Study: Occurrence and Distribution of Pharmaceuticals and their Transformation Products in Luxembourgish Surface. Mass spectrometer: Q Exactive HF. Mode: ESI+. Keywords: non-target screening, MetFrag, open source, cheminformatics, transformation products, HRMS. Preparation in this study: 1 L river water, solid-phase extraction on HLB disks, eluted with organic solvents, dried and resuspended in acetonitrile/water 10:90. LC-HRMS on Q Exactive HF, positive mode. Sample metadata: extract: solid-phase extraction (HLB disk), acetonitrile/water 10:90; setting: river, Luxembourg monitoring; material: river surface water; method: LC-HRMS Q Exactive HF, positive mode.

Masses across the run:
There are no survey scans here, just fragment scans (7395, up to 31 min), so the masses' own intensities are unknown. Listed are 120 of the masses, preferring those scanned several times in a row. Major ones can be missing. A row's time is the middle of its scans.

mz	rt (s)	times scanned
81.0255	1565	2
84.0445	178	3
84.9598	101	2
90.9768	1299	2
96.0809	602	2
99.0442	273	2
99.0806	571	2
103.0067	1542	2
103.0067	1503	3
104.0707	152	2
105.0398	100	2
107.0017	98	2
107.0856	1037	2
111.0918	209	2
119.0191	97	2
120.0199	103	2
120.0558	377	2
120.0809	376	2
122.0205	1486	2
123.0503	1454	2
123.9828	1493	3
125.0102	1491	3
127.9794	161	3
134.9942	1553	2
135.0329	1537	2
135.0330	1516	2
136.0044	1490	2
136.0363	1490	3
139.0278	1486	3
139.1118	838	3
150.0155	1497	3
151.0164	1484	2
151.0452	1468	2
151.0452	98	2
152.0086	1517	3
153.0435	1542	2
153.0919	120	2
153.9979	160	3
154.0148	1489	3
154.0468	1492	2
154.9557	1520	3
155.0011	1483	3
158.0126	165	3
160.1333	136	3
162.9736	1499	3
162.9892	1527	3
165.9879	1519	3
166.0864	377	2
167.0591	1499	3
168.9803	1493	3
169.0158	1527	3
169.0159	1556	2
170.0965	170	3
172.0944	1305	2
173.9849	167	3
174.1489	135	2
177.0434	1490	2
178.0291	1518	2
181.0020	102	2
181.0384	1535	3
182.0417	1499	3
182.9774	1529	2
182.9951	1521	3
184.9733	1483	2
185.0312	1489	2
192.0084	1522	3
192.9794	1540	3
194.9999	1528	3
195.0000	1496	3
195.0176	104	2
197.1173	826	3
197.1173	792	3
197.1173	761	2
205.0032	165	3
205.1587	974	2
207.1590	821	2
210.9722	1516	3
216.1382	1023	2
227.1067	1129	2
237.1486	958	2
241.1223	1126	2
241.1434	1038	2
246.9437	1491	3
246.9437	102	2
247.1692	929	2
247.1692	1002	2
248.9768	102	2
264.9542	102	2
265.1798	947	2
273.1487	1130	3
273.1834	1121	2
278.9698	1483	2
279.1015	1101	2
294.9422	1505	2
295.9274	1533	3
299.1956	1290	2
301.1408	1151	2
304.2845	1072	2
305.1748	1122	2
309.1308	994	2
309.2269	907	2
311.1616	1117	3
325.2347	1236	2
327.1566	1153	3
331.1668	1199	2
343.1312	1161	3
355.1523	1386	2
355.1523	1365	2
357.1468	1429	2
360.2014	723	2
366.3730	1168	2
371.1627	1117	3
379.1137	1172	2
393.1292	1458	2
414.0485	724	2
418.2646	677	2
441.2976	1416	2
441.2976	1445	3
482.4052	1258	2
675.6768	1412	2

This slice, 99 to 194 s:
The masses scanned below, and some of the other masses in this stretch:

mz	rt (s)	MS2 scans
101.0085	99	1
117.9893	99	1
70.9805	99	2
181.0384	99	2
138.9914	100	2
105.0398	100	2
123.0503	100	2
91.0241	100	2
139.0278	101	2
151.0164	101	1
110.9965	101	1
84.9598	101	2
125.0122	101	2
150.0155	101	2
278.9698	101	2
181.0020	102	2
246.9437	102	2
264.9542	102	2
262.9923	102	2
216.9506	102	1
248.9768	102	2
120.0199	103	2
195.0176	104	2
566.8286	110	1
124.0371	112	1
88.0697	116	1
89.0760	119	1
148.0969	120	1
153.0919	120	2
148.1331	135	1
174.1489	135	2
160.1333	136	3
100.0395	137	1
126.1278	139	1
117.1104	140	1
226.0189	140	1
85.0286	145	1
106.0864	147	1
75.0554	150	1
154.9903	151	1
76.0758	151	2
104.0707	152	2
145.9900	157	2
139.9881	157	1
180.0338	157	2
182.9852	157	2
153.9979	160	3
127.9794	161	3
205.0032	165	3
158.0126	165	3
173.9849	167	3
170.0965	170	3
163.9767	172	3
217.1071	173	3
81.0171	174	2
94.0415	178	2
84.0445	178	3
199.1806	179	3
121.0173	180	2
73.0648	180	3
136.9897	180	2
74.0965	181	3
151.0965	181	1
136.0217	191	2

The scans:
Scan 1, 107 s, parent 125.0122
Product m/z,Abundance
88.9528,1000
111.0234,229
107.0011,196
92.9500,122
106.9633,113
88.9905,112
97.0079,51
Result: Losses from the precursor: H2O to 107.0011, 2 H2O to 88.9905. No confident formula. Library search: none.

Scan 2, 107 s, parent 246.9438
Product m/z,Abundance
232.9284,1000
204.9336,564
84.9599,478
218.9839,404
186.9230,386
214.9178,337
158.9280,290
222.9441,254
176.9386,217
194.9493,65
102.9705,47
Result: Likely inorganic or metal-containing ion.

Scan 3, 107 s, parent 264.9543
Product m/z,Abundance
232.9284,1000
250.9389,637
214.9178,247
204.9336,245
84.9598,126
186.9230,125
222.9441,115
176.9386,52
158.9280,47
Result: Likely inorganic or metal-containing ion.

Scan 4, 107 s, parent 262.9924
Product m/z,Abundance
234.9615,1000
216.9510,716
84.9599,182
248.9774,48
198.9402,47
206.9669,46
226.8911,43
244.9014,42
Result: Likely inorganic or metal-containing ion.

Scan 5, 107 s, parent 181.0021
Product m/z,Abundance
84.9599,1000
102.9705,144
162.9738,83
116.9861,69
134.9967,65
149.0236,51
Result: Likely inorganic or metal-containing ion.

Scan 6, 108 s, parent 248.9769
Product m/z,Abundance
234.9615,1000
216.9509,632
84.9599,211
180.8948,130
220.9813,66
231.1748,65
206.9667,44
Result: Likely inorganic or metal-containing ion.

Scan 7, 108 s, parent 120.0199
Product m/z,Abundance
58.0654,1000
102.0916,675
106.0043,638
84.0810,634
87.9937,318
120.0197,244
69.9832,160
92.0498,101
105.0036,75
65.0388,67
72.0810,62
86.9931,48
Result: Ion formula probably C5H2N3O+. Possibly formed in the source.

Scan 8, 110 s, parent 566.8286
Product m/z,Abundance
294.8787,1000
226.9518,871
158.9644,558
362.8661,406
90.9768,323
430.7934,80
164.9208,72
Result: Likely inorganic or metal-containing ion.

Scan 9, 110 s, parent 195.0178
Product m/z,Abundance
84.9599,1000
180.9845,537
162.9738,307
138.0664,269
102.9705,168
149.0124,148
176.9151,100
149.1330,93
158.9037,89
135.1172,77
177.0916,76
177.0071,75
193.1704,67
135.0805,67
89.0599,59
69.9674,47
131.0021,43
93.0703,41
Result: Likely inorganic or metal-containing ion.

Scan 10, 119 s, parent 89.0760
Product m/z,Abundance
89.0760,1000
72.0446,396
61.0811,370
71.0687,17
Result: Losses from the precursor: CO to 61.0811. No confident formula. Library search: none.

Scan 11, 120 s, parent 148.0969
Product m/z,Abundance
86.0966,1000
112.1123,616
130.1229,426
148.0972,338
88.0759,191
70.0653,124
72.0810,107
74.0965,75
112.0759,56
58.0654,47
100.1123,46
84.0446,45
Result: Composition C6H14NO3+; not identified further.
Peaks:
58.0654: C3H8N+ (C3H6O3 lost)
70.0653: C4H8N+ (C2H6O3 lost)
72.0810: C4H10N+ (C2H4O3 lost)
74.0965: C4H12N+ (C2H2O3 lost)
84.0446: C4H6NO+
86.0966: C5H12N+ (CH2O3 lost)
88.0759: C4H10NO+ (C2H4O2 lost)
112.0759: C6H10NO+ (2 H2O lost)
148.0972: precursor

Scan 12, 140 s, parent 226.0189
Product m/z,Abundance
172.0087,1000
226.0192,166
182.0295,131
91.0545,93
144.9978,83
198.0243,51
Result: Formula only (level 4): C8H10Cl2FNO, [M+H]+.
Peaks:
91.0545: C7H7+
144.9978: C4H8Cl2F+ (C4H3NO lost)
172.0087: C5H9Cl2FN+ (C3H2O lost)
198.0243: C7H11Cl2FN+ (CO lost)
226.0192: precursor

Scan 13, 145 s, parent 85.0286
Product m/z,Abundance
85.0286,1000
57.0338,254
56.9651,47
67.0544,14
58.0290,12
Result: Composition C4H5O2+; not identified further.
Peaks:
57.0338: C3H5O+ (CO lost)
85.0286: precursor

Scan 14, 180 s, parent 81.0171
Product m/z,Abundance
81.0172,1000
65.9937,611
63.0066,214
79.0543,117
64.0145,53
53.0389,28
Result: Losses from the precursor: H2O to 63.0066. No confident formula. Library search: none.

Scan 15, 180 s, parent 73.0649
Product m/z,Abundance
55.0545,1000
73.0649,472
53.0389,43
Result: C4H9O+; most likely C4H8O as [M+H]+. No structure assigned.
Chance of each structure for C4H8O [M+H]+:
47% Butanone, CCC(C)=O
11% 2-methylpropanal, CC(C)C=O
42% none of these
Peaks:
55.0545: C4H7+ (H2O lost)
73.0649: precursor

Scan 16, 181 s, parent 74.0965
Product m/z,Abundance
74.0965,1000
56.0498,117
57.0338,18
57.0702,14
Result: Ion formula probably C4H12N+.

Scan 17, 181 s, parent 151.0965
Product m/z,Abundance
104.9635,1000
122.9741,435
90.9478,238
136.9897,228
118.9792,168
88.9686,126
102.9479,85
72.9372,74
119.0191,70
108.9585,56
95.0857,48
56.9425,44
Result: C6H15O4+; most likely C6H14O4 as [M+H]+. No structure assigned. Much of the strong signal is not assigned to this ion.

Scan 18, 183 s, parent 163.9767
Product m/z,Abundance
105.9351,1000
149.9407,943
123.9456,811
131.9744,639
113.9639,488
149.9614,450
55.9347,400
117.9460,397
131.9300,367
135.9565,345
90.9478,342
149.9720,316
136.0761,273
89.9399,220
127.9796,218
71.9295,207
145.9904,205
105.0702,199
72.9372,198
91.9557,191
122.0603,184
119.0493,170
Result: Likely inorganic or metal-containing ion.

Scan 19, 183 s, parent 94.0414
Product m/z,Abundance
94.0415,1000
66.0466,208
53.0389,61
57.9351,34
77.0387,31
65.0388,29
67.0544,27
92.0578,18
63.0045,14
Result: Losses from the precursor: CO to 66.0466. Low-mass fragments fit 77.0387 C6H5+, 65.0388 C5H5+, 53.0389 C4H5+. No confident formula. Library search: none.

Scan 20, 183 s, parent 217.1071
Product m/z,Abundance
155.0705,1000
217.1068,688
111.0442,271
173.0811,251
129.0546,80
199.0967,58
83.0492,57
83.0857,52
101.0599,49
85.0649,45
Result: Tentatively Lactone G (AA-DEG), O=C1CCCCC(=O)OCCOCCO1 or a related isomer (C10H16O5, [M+H]+).
Chance of each structure for C10H16O5 [M+H]+:
46% Lactone G (AA-DEG), O=C1CCCCC(=O)OCCOCCO1
54% none of these
Peaks:
83.0492: C5H7O+
83.0857: C6H11+
85.0649: C5H9O+
101.0599: C5H9O2+
111.0442: C6H7O2+
129.0546: C6H9O3+ (C4H8O2 lost)
155.0705: C8H11O3+ (C2H6O2 lost)
173.0811: C8H13O4+ (C2H4O lost)
199.0967: C10H15O4+ (H2O lost)
217.1068: precursor

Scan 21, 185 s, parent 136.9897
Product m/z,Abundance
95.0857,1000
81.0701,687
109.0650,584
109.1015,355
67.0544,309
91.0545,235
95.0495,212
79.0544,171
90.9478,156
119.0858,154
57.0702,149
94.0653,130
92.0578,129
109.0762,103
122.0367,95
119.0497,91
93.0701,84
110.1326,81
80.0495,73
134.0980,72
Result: Probably not a sample metabolite as such: iron adduct ion, FeC2H9O3+. A better scan would help confirm this.

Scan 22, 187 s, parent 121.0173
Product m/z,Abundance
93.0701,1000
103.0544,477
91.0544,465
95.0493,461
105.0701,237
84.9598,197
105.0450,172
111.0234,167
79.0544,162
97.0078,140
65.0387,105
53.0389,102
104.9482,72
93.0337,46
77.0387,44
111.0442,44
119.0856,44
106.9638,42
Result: No confident formula. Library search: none.

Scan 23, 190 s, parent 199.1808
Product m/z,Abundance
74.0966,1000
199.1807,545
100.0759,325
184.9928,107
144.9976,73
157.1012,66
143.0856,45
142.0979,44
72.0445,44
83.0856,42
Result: Tentatively 3-cyclohexyl-1,1-diethylurea, CCN(CC)C(=O)NC1CCCCC1 or a related isomer (C11H22N2O, [M+H]+).
Chance of each structure for C11H22N2O [M+H]+:
28% 3-cyclohexyl-1,1-diethylurea, CCN(CC)C(=O)NC1CCCCC1
72% none of these
Peaks:
72.0445: C3H6NO+
74.0966: C4H12N+
83.0856: C6H11+
100.0759: C5H10NO+ (C6H13N lost)
199.1807: precursor

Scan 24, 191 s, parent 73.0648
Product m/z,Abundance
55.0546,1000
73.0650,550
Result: C4H9O+; most likely C4H8O as [M+H]+. No structure assigned.
Chance of each structure for C4H8O [M+H]+:
47% Butanone, CCC(C)=O
11% 2-methylpropanal, CC(C)C=O
42% none of these
Peaks:
55.0546: C4H7+ (H2O lost)
73.0650: precursor

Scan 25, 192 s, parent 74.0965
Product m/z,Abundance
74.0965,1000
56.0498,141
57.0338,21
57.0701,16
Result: Ion formula probably C4H12N+.

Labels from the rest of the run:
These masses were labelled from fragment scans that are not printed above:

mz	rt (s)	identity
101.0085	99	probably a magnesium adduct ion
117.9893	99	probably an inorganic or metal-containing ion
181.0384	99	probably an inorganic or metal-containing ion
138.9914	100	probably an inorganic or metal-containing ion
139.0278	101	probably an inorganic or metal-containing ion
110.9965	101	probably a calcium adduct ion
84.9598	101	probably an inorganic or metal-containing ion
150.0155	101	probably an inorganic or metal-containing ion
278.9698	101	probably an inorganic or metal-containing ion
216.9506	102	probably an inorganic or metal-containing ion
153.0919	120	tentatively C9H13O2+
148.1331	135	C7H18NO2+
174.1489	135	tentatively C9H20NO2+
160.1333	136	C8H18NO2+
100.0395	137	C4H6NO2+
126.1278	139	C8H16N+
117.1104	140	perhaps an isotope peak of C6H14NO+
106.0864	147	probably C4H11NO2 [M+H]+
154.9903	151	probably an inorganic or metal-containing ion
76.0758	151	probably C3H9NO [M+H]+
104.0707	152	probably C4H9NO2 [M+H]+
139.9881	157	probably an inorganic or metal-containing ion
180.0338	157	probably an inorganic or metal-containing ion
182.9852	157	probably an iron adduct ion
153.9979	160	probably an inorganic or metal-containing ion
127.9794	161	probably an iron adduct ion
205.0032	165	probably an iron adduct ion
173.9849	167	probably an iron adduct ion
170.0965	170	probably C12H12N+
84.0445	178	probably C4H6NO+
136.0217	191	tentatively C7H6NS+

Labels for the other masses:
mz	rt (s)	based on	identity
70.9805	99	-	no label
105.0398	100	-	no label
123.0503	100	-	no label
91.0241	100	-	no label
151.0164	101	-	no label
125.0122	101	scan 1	no label
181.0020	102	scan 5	probably an inorganic or metal-containing ion
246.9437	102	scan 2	probably an inorganic or metal-containing ion
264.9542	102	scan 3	probably an inorganic or metal-containing ion
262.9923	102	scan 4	probably an inorganic or metal-containing ion
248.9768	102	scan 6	probably an inorganic or metal-containing ion
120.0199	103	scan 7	tentatively C5H2N3O+
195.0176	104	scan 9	probably an inorganic or metal-containing ion
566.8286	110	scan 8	probably an inorganic or metal-containing ion
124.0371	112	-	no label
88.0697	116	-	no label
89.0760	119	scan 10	no label
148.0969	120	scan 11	C6H14NO3+
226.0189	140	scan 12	probably C8H10Cl2FNO [M+H]+
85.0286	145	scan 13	C4H5O2+
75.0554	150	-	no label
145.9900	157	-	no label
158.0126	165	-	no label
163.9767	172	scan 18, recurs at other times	probably an inorganic or metal-containing ion (perhaps background, or a peak's tail)
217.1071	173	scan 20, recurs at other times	tentatively Lactone G (AA-DEG) or an isomer, C10H16O5 [M+H]+, usually a lab contaminant (perhaps background, or a peak's tail)
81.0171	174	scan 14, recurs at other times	no label (perhaps background, or a peak's tail)
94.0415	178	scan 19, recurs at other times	no label (perhaps background, or a peak's tail)
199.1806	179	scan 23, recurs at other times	tentatively 3-cyclohexyl-1,1-diethylurea or an isomer, C11H22N2O [M+H]+ (perhaps background, or a peak's tail)
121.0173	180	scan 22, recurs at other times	no label (perhaps background, or a peak's tail)
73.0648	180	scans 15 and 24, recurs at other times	probably C4H8O [M+H]+ (perhaps background, or a peak's tail)
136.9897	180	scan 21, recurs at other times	probably an iron adduct ion (perhaps background, or a peak's tail)
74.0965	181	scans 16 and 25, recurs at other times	tentatively C4H12N+ (perhaps background, or a peak's tail)
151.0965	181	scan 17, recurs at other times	probably C6H14O4 [M+H]+ (the spectrum may be mixed) (perhaps background, or a peak's tail)